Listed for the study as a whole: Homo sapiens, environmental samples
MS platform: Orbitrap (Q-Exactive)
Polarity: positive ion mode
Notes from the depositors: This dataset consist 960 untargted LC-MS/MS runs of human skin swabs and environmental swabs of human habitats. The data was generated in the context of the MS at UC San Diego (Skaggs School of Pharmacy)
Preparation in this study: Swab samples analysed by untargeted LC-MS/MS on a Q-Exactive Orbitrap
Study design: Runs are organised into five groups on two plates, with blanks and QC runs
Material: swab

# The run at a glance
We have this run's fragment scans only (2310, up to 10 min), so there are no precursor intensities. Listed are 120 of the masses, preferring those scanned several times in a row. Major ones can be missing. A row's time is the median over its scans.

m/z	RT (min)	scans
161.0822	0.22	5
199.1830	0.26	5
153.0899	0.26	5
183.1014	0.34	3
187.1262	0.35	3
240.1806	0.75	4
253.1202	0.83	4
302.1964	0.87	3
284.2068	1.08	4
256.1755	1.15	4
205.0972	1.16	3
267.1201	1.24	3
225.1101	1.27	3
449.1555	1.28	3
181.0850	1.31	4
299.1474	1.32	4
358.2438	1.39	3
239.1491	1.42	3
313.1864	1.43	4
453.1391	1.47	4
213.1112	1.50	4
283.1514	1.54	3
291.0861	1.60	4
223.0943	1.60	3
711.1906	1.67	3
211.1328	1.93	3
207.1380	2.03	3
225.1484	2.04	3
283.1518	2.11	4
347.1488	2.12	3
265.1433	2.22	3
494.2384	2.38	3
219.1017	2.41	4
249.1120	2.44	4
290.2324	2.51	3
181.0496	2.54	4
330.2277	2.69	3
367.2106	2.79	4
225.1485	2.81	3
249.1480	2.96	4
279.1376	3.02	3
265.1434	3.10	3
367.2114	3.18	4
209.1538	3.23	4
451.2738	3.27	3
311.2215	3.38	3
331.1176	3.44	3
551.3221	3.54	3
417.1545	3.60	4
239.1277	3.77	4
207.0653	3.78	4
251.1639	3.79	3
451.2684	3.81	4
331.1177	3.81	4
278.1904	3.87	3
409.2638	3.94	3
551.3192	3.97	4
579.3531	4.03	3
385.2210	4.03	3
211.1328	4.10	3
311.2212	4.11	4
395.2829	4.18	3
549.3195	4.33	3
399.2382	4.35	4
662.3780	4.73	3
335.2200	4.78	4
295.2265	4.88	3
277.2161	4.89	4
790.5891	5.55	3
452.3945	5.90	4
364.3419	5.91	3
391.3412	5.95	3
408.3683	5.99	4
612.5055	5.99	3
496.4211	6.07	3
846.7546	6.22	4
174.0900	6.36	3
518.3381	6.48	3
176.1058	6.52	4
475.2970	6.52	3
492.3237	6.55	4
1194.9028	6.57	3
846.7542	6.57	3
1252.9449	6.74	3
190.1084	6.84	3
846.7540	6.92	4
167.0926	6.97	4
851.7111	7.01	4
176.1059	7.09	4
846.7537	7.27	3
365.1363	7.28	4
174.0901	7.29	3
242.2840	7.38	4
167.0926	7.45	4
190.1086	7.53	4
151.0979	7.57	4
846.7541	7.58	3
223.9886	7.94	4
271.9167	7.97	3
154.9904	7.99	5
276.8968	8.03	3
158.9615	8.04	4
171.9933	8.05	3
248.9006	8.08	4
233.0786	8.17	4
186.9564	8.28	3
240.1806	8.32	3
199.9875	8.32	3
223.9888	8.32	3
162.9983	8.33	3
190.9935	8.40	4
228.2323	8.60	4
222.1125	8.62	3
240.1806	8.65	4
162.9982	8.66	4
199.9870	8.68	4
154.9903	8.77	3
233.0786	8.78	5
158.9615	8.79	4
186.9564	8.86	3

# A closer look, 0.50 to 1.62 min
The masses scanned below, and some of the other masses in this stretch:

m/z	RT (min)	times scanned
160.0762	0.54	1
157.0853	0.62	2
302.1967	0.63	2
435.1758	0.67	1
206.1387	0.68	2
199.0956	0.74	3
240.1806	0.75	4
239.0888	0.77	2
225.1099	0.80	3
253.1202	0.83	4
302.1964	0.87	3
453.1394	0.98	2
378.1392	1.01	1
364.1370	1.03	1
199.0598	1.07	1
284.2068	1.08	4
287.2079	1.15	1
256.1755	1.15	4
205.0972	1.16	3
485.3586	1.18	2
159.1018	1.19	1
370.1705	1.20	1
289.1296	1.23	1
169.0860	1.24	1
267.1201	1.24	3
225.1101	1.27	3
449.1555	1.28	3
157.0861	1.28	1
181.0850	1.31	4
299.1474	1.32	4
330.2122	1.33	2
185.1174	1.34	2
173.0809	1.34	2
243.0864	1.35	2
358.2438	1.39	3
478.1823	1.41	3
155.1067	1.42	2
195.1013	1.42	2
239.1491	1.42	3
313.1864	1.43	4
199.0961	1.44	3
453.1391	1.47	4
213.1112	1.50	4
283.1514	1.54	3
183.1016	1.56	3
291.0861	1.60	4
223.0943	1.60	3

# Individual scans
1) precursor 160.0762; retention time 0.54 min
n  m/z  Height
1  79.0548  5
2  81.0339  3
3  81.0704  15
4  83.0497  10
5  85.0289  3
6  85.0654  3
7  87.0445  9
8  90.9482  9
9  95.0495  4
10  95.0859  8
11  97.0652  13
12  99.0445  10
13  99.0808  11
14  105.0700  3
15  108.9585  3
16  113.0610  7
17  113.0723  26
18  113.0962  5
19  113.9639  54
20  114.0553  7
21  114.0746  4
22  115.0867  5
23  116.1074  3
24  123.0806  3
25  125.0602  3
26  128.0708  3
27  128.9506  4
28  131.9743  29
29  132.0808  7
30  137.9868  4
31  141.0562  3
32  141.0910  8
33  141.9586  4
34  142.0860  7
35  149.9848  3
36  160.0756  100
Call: Tentative composition C10H10NO+. Possibly formed in the source.

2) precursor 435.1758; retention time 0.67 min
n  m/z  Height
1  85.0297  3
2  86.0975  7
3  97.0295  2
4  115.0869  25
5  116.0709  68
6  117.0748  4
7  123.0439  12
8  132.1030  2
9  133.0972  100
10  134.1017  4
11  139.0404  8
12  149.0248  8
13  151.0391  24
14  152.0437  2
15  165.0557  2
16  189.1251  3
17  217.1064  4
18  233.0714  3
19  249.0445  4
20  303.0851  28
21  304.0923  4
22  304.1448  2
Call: Fragments with one fitting formula: 133.0972 C5H13N2O2+, 123.0439 C7H7O2+, 116.0709 C5H10NO2+, 115.0869 C5H11N2O+.

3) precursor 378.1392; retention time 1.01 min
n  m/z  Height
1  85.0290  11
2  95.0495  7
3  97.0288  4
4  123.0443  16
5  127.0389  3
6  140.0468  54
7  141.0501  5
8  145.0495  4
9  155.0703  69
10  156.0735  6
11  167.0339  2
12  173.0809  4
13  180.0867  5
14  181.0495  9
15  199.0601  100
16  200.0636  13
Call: Glucosyringic acid, COc1cc(C(=O)O)cc(OC)c1OC1OC(CO)C(O)C(O)C1O or a close isomer (C15H20O10, [M+NH4]+). Confidence 0.94.
Peak formulas, by exact mass:
m/z 85.0290 C4H5O2+
m/z 95.0495 C6H7O+
m/z 97.0288 C5H5O2+
m/z 123.0443 C7H7O2+
m/z 140.0468 C7H8O3+•
m/z 145.0495 C6H9O4+
m/z 155.0703 C8H11O3+
m/z 180.0867 C6H14NO5+
m/z 181.0495 C9H9O4+
m/z 199.0601 C9H11O5+
Chance of each structure for C15H20O10 [M+NH4]+:
Glucosyringic acid, COc1cc(C(=O)O)cc(OC)c1OC1OC(CO)C(O)C(O)C1O (0.40)
Benzoic acid + 1O, 2MeO, O-Hex, COc1cc(C(=O)OC2OC(CO)C(O)C(O)C2O)cc(OC)c1O (0.12)
none of these (0.48)

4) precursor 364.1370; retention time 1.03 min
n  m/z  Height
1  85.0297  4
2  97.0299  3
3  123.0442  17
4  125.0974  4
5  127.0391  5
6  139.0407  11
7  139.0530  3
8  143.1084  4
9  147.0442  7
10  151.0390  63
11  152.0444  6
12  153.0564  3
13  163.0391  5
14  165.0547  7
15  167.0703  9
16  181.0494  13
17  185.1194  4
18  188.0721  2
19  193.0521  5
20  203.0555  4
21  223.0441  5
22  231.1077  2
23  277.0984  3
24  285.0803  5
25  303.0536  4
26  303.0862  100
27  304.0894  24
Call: Fragments with one fitting formula: 127.0391 C6H7O3+, 123.0442 C7H7O2+.

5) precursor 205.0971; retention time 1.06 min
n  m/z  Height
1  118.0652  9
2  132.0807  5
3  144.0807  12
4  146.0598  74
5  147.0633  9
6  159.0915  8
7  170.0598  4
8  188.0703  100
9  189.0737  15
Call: Tryptophan, C11H12N2O2, [M+H]+, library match (level 2). SMILES C(c1c[nH]c2ccccc12)C(N)C(=O)O The spectrum does not separate it from O=C(O)CNCc1c[nH]c2ccccc12. Compound class: Organoheterocyclic compounds / Indoles and derivatives.
Peak formulas, by exact mass:
m/z 118.0652 C8H8N+ (loss of C3H5NO2)
m/z 132.0807 C9H10N+ (loss of C2H3NO2)
m/z 144.0807 C10H10N+ (loss of CH3NO2)
m/z 146.0598 C9H8NO+ (loss of C2H5NO)
m/z 159.0915 C10H11N2+ (loss of CH2O2)
m/z 170.0598 C11H8NO+ (loss of H2O + NH3)
m/z 188.0703 C11H10NO2+ (loss of NH3)

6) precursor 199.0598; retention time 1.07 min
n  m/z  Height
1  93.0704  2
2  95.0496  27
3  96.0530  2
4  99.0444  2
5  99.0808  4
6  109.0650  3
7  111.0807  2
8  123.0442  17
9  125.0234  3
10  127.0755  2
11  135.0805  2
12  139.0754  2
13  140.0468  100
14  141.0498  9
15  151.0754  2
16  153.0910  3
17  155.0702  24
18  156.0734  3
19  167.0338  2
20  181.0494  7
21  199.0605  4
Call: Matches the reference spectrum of Syringic acid. Formula C9H10O5, ion [M+H]+, structure COc1cc(C(=O)O)cc(OC)c1O. Compound class: Benzenoids / Benzene and substituted derivatives.
Peak formulas, by exact mass:
m/z 95.0496 C6H7O+
m/z 123.0442 C7H7O2+ (loss of C2H4O3)
m/z 125.0234 C6H5O3+ (loss of C3H6O2)
m/z 140.0468 C7H8O3+•
m/z 155.0702 C8H11O3+ (loss of CO2)
m/z 167.0338 C8H7O4+ (loss of CH4O)
m/z 181.0494 C9H9O4+ (loss of H2O)
m/z 199.0605 C9H11O5+ precursor

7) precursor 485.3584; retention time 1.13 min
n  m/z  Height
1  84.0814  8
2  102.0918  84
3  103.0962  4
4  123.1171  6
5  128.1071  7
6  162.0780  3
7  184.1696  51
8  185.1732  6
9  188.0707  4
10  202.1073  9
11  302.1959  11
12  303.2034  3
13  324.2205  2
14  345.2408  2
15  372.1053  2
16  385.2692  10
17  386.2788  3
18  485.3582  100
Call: C26H49N2O6+; most likely C26H48N2O6 as [M+H]+. No structure assigned. Confidence 0.97.
Peak formulas, by exact mass:
m/z 84.0814 C5H10N+
m/z 102.0918 C5H12NO+
m/z 123.1171 C9H15+
m/z 128.1071 C7H14NO+
m/z 184.1696 C11H22NO+
m/z 188.0707 C11H10NO2+
m/z 202.1073 C9H16NO4+
m/z 302.1959 C15H28NO5+
m/z 385.2692 C20H37N2O5+
m/z 485.3582 C26H49N2O6+ precursor
Chance of each structure for C26H48N2O6 [M+H]+:
CC1(C)CC(OC(=O)CCC(=O)OC2CC(C)(C)N(CCO)C(C)(C)C2)CC(C)(C)N1CCO (0.49)
CCON1C(C)(C)CC(OC(=O)CCC(=O)OC2CC(C)(C)N(OCC)C(C)(C)C2)CC1(C)C (0.05)
none of these (0.46)

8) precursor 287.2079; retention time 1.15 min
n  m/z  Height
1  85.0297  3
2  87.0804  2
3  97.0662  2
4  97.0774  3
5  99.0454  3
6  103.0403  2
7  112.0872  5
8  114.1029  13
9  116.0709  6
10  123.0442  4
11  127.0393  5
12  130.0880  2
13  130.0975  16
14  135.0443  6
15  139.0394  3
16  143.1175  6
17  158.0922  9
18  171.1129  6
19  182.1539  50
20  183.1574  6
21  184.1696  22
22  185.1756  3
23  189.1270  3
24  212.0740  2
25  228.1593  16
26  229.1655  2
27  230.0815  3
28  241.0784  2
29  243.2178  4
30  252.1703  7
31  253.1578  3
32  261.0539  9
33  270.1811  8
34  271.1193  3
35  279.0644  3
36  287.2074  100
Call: Tentative composition C13H27N4O3+. Confidence 0.57.
Peak formulas, by exact mass:
m/z 87.0804 C5H11O+
m/z 112.0872 C5H10N3+
m/z 114.1029 C5H12N3+
m/z 116.0709 C5H10NO2+
m/z 123.0442 C7H7O2+
m/z 127.0393 C6H7O3+
m/z 130.0975 C5H12N3O+
m/z 135.0443 C8H7O2+
m/z 139.0394 C7H7O3+
m/z 143.1175 C7H15N2O+
m/z 158.0922 C6H12N3O2+
m/z 171.1129 C8H15N2O2+
m/z 182.1539 C11H20NO+
m/z 184.1696 C11H22NO+
m/z 228.1593 C12H22NO3+ (loss of CH5N3)
m/z 243.2178 C12H27N4O+ (loss of CO2)
m/z 252.1703 C13H22N3O2+ (loss of H2O + NH3)
m/z 270.1811 C13H24N3O3+ (loss of NH3)
m/z 287.2074 C13H27N4O3+ precursor

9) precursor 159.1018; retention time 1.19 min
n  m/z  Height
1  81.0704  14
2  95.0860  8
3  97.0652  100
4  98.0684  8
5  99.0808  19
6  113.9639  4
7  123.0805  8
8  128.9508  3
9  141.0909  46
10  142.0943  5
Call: C8H15O3+; most likely C8H14O3 as [M+H]+. No structure assigned. Confidence 0.96.
Peak formulas, by exact mass:
m/z 81.0704 C6H9+ (loss of C2H6O3)
m/z 95.0860 C7H11+ (loss of CH2O2 + H2O)
m/z 97.0652 C6H9O+ (loss of C2H6O2)
m/z 99.0808 C6H11O+ (loss of C2H4O2)
m/z 141.0909 C8H13O2+ (loss of H2O)

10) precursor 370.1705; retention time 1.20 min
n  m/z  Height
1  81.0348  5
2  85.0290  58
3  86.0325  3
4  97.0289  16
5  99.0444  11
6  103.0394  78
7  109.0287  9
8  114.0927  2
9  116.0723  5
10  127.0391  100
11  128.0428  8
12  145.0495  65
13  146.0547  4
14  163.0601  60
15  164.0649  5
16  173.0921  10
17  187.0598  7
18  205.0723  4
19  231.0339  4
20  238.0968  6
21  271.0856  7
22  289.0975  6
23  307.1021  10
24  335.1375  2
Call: C14H28NO10+; most likely C14H24O10 as [M+NH4]+. No structure assigned. Confidence 0.99. Class: Saccharolipids.
Peak formulas, by exact mass:
m/z 85.0290 C4H5O2+
m/z 97.0289 C5H5O2+
m/z 99.0444 C5H7O2+
m/z 103.0394 C4H7O3+
m/z 109.0287 C6H5O2+
m/z 127.0391 C6H7O3+
m/z 145.0495 C6H9O4+
m/z 163.0601 C6H11O5+
m/z 187.0598 C8H11O5+
m/z 307.1021 C12H19O9+
Chance of each structure for C14H24O10 [M+NH4]+:
CCOC1OC(COC(=O)CC(C)(O)CC(=O)O)C(O)C(O)C1O (0.23)
CCOC1OC(CO)C(OC(=O)CC(C)(O)CC(=O)O)C(O)C1O (0.07)
none of these (0.70)

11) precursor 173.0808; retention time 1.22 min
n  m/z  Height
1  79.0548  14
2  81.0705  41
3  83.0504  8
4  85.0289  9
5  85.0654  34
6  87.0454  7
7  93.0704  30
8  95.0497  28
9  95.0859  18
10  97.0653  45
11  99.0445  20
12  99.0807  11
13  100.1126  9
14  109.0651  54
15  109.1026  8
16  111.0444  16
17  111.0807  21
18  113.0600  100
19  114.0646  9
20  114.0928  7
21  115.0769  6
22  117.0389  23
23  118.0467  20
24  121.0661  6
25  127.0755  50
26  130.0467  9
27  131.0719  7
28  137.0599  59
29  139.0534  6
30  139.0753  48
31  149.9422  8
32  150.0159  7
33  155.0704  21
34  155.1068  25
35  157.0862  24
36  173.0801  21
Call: Ion formula C8H13O4+; adduct and structure open. Confidence 1.00.
Peak formulas, by exact mass:
m/z 79.0548 C6H7+ (loss of C2H6O4)
m/z 81.0705 C6H9+ (loss of C2H4O4)
m/z 85.0289 C4H5O2+ (loss of C4H8O2)
m/z 85.0654 C5H9O+ (loss of C3H4O3)
m/z 93.0704 C7H9+ (loss of CH4O4)
m/z 95.0497 C6H7O+ (loss of C2H6O3)
m/z 95.0859 C7H11+ (loss of CH2O4)
m/z 97.0653 C6H9O+ (loss of C2H4O3)
m/z 99.0445 C5H7O2+ (loss of C3H6O2)
m/z 99.0807 C6H11O+ (loss of C2H2O3)
m/z 109.0651 C7H9O+ (loss of CH2O2 + H2O)
m/z 111.0444 C6H7O2+ (loss of C2H6O2)
m/z 111.0807 C7H11O+ (loss of CH2O3)
m/z 113.0600 C6H9O2+ (loss of C2H4O2)
m/z 127.0755 C7H11O2+ (loss of CH2O2)
m/z 137.0599 C8H9O2+ (loss of 2 H2O)
m/z 155.0704 C8H11O3+ (loss of H2O)
m/z 173.0801 C8H13O4+ precursor

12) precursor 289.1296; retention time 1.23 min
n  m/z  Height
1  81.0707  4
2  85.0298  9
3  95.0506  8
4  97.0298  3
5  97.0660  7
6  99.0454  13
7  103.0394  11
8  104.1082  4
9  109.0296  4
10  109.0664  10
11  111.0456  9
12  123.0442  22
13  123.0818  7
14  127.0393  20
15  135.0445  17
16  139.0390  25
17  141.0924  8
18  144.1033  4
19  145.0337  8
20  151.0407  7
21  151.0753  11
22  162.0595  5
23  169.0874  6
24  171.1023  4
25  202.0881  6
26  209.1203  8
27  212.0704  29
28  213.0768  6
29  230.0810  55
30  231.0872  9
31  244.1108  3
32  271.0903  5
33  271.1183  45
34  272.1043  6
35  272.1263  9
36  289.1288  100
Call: Best formula C14H16N4O3 as [M+H]+; not identified further.
Peak formulas, by exact mass:
m/z 81.0707 C6H9+
m/z 103.0394 C4H7O3+
m/z 123.0442 C7H7O2+
m/z 127.0393 C6H7O3+
m/z 135.0445 C8H7O2+
m/z 139.0390 C7H7O3+
m/z 151.0753 C9H11O2+
m/z 212.0704 C13H10NO2+ (loss of CH7N3O)
m/z 213.0768 C11H9N4O+ (loss of C3H8O2)
m/z 230.0810 C13H12NO3+ (loss of CH5N3)
m/z 271.1183 C14H15N4O2+ (loss of H2O)
m/z 272.1263 C14H16N4O2+•
m/z 289.1288 C14H17N4O3+ precursor

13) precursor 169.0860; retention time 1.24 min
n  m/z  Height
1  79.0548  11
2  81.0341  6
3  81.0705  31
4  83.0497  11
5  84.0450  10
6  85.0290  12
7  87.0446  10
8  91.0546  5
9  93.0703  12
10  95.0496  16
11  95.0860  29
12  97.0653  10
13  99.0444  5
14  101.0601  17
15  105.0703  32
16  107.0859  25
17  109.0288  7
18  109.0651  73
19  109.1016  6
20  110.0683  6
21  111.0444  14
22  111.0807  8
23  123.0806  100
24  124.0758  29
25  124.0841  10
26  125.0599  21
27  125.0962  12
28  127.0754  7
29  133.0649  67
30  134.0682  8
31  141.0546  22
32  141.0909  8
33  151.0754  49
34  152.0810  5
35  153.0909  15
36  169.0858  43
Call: Ion formula C9H13O3+; adduct and structure open. Confidence 1.00.
Peak formulas, by exact mass:
m/z 79.0548 C6H7+ (loss of C3H6O3)
m/z 81.0341 C5H5O+ (loss of C4H8O2)
m/z 81.0705 C6H9+ (loss of C3H4O3)
m/z 83.0497 C5H7O+ (loss of C4H6O2)
m/z 85.0290 C4H5O2+ (loss of C5H8O)
m/z 87.0446 C4H7O2+ (loss of C5H6O)
m/z 91.0546 C7H7+ (loss of C2H6O3)
m/z 93.0703 C7H9+ (loss of C2H4O3)
m/z 95.0496 C6H7O+ (loss of C3H6O2)
m/z 95.0860 C7H11+ (loss of C2H2O3)
m/z 97.0653 C6H9O+ (loss of C3H4O2)
m/z 99.0444 C5H7O2+ (loss of C4H6O)
m/z 101.0601 C5H9O2+ (loss of C4H4O)
m/z 105.0703 C8H9+ (loss of CH2O2 + H2O)
m/z 107.0859 C8H11+ (loss of CH2O3)
m/z 109.0288 C6H5O2+ (loss of C3H8O)
m/z 109.0651 C7H9O+ (loss of C2H4O2)
m/z 111.0444 C6H7O2+ (loss of C3H6O)
m/z 111.0807 C7H11O+ (loss of C2H2O2)
m/z 125.0599 C7H9O2+ (loss of C2H4O)
m/z 127.0754 C7H11O2+ (loss of C2H2O)
m/z 133.0649 C9H9O+ (loss of 2 H2O)
m/z 141.0546 C7H9O3+ (loss of C2H4)
m/z 141.0909 C8H13O2+ (loss of CO)
m/z 151.0754 C9H11O2+ (loss of H2O)
m/z 169.0858 C9H13O3+ precursor

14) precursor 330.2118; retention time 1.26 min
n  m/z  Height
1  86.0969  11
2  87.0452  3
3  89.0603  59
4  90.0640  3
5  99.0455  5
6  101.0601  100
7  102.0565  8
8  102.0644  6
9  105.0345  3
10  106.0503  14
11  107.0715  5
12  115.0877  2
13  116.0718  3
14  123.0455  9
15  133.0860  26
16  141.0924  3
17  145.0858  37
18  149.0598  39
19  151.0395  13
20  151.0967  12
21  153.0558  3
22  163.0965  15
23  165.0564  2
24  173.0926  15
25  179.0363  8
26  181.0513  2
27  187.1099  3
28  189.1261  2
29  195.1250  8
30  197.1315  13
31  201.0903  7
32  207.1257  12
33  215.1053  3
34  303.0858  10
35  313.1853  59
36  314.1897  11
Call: C13H32NO8+; most likely C13H28O8 as [M+NH4]+. No structure assigned. Confidence 0.94. Class: Glycerolipids.
Peak formulas, by exact mass:
m/z 89.0603 C4H9O2+
m/z 101.0601 C5H9O2+
m/z 133.0860 C6H13O3+
m/z 145.0858 C7H13O3+
m/z 149.0598 C9H9O2+
m/z 151.0395 C8H7O3+
m/z 151.0967 C6H15O4+
m/z 163.0965 C7H15O4+
m/z 313.1853 C13H29O8+ (loss of NH3)
Chance of each structure for C13H28O8 [M+NH4]+:
OCCOCCOCCOCC(O)COCCOCCO (in silico) (0.07)
OCCOCCOCCOCCOCC(O)COCCO (in silico) (0.04)
pentaerythritol ethoxylate (3/4 EO/OH), OCCOCC(COCCO)(COCCO)COCCO (0.03)
none of these (0.86)

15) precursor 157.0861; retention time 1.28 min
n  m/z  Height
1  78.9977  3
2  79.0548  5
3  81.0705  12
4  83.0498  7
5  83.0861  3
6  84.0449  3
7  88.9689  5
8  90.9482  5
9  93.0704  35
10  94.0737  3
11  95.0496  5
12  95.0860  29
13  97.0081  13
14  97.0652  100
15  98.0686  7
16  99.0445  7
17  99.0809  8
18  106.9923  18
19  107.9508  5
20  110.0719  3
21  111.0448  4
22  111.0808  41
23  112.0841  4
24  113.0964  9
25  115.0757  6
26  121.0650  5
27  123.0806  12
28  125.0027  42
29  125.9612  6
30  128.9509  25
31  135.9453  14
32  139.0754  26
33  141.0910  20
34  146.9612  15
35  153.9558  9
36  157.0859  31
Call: Ion formula C8H13O3+; adduct and structure open. Confidence 0.99.
Peak formulas, by exact mass:
m/z 79.0548 C6H7+ (loss of C2H6O3)
m/z 81.0705 C6H9+ (loss of C2H4O3)
m/z 83.0498 C5H7O+ (loss of C3H6O2)
m/z 93.0704 C7H9+ (loss of CH2O2 + H2O)
m/z 95.0496 C6H7O+ (loss of C2H6O2)
m/z 95.0860 C7H11+ (loss of CH2O3)
m/z 97.0652 C6H9O+ (loss of C2H4O2)
m/z 99.0445 C5H7O2+ (loss of C3H6O)
m/z 99.0809 C6H11O+ (loss of C2H2O2)
m/z 111.0808 C7H11O+ (loss of CH2O2)
m/z 113.0964 C7H13O+ (loss of CO2)
m/z 115.0757 C6H11O2+ (loss of C2H2O)
m/z 121.0650 C8H9O+ (loss of 2 H2O)
m/z 139.0754 C8H11O2+ (loss of H2O)
m/z 157.0859 C8H13O3+ precursor

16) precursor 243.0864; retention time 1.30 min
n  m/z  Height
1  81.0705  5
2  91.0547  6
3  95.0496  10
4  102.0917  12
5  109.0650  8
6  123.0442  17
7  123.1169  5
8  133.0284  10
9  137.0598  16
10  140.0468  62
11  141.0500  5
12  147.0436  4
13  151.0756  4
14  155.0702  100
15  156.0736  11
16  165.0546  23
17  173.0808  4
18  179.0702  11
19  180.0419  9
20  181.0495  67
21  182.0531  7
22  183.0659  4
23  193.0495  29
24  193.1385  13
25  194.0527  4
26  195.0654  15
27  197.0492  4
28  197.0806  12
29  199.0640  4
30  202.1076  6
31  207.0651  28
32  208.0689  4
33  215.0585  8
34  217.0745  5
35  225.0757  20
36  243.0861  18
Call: C11H15O6+; most likely C11H14O6 as [M+H]+. No structure assigned. Confidence 0.98. Class: Organooxygen compounds.
Peak formulas, by exact mass:
m/z 81.0705 C6H9+
m/z 91.0547 C7H7+
m/z 95.0496 C6H7O+
m/z 109.0650 C7H9O+
m/z 123.0442 C7H7O2+
m/z 133.0284 C8H5O2+
m/z 137.0598 C8H9O2+
m/z 140.0468 C7H8O3+•
m/z 147.0436 C9H7O2+
m/z 151.0756 C9H11O2+ (loss of C2H4O4)
m/z 155.0702 C8H11O3+ (loss of C3H4O3)
m/z 165.0546 C9H9O3+ (loss of C2H6O3)
m/z 173.0808 C8H13O4+ (loss of C3H2O2)
m/z 179.0702 C10H11O3+ (loss of CH2O2 + H2O)
m/z 181.0495 C9H9O4+ (loss of C2H6O2)
m/z 193.0495 C10H9O4+
m/z 195.0654 C10H11O4+ (loss of CH4O2)
m/z 197.0806 C10H13O4+ (loss of CH2O2)
m/z 207.0651 C11H11O4+ (loss of 2 H2O)
m/z 225.0757 C11H13O5+ (loss of H2O)
m/z 243.0861 C11H15O6+ precursor
Chance of each structure for C11H14O6 [M+H]+:
2,3-dihydroxy-1-(4-hydroxy-3,5-dimethoxyphenyl)propan-1-one, COc1cc(C(=O)C(O)CO)cc(OC)c1O (0.48)
methyl 2-hydroxy-2-(4-hydroxy-3,5-dimethoxyphenyl)acetate, COC(=O)C(O)c1cc(OC)c(O)c(OC)c1 (0.04)
none of these (0.48)

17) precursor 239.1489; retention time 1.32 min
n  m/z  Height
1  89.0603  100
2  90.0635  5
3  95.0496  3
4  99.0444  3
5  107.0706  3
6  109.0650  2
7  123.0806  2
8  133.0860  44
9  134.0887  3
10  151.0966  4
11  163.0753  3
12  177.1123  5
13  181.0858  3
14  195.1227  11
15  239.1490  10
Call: Ion formula C10H23O6+; adduct and structure open. Confidence 1.00. Class: Organooxygen compounds. Possibly formed in the source.
Peak formulas, by exact mass:
m/z 89.0603 C4H9O2+
m/z 133.0860 C6H13O3+
m/z 177.1123 C8H17O4+ (loss of C2H6O2)
m/z 195.1227 C8H19O5+ (loss of C2H4O)
m/z 239.1490 C10H23O6+ precursor

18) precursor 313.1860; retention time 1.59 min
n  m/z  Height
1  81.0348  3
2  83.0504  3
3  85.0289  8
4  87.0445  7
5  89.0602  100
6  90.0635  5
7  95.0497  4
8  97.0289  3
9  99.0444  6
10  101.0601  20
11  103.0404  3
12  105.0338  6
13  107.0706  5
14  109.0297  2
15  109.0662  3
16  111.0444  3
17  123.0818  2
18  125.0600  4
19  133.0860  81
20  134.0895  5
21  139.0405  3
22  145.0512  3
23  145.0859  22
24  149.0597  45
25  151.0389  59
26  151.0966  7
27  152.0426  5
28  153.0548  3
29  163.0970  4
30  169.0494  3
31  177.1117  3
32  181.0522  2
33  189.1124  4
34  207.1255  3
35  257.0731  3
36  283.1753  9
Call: C13H29O8+; most likely C13H28O8 as [M+H]+. No structure assigned. Confidence 0.96. Class: Glycerolipids.
Peak formulas, by exact mass:
m/z 85.0289 C4H5O2+
m/z 87.0445 C4H7O2+
m/z 89.0602 C4H9O2+
m/z 99.0444 C5H7O2+
m/z 101.0601 C5H9O2+
m/z 105.0338 C7H5O+
m/z 107.0706 C4H11O3+
m/z 133.0860 C6H13O3+
m/z 145.0859 C7H13O3+
m/z 149.0597 C9H9O2+
m/z 151.0389 C8H7O3+
m/z 151.0966 C6H15O4+
m/z 283.1753 C12H27O7+ (loss of CH2O)

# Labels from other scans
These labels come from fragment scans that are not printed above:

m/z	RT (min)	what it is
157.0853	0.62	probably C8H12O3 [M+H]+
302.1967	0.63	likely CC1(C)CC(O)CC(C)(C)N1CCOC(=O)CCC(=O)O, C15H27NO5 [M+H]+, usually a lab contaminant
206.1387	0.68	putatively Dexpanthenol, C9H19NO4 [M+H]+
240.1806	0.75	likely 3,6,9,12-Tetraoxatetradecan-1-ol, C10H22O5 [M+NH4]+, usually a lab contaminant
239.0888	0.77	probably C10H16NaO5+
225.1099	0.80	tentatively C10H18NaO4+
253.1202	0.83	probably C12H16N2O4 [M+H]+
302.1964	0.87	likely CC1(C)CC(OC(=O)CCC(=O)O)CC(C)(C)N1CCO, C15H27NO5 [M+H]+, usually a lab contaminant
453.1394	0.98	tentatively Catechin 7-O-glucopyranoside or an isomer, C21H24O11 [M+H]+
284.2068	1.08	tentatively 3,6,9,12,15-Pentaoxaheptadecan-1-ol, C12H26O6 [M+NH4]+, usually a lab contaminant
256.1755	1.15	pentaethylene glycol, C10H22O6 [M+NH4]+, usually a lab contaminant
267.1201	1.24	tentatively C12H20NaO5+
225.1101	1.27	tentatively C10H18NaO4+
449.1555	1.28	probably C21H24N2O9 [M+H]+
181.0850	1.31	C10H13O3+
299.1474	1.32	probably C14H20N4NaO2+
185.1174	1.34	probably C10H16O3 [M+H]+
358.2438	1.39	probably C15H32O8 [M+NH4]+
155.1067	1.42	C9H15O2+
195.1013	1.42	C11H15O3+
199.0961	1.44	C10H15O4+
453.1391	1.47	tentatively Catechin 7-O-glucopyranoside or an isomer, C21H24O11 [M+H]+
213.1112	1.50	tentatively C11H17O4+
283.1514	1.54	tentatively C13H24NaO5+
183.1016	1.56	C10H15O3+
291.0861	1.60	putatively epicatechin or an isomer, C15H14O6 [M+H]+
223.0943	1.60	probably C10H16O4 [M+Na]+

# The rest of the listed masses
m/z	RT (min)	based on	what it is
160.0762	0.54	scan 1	tentatively C10H10NO+
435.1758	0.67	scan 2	no label
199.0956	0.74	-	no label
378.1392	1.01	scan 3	Glucosyringic acid or an isomer, C15H20O10 [M+NH4]+
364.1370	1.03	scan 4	no label
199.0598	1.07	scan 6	putatively Syringic acid, C9H10O5 [M+H]+
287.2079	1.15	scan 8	tentatively C13H27N4O3+
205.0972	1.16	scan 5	putatively Tryptophan or an isomer, C11H12N2O2 [M+H]+
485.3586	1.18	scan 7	probably C26H48N2O6 [M+H]+
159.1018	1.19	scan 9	probably C8H14O3 [M+H]+
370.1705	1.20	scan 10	probably C14H24O10 [M+NH4]+
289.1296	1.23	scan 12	probably C14H16N4O3 [M+H]+
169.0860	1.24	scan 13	C9H13O3+
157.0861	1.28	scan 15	C8H13O3+
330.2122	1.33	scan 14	probably C13H28O8 [M+NH4]+
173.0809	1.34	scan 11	C8H13O4+
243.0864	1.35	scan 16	probably C11H14O6 [M+H]+
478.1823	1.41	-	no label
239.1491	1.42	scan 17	C10H23O6+, in a PEG-type series, so probably a contaminant
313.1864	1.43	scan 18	probably C13H28O8 [M+H]+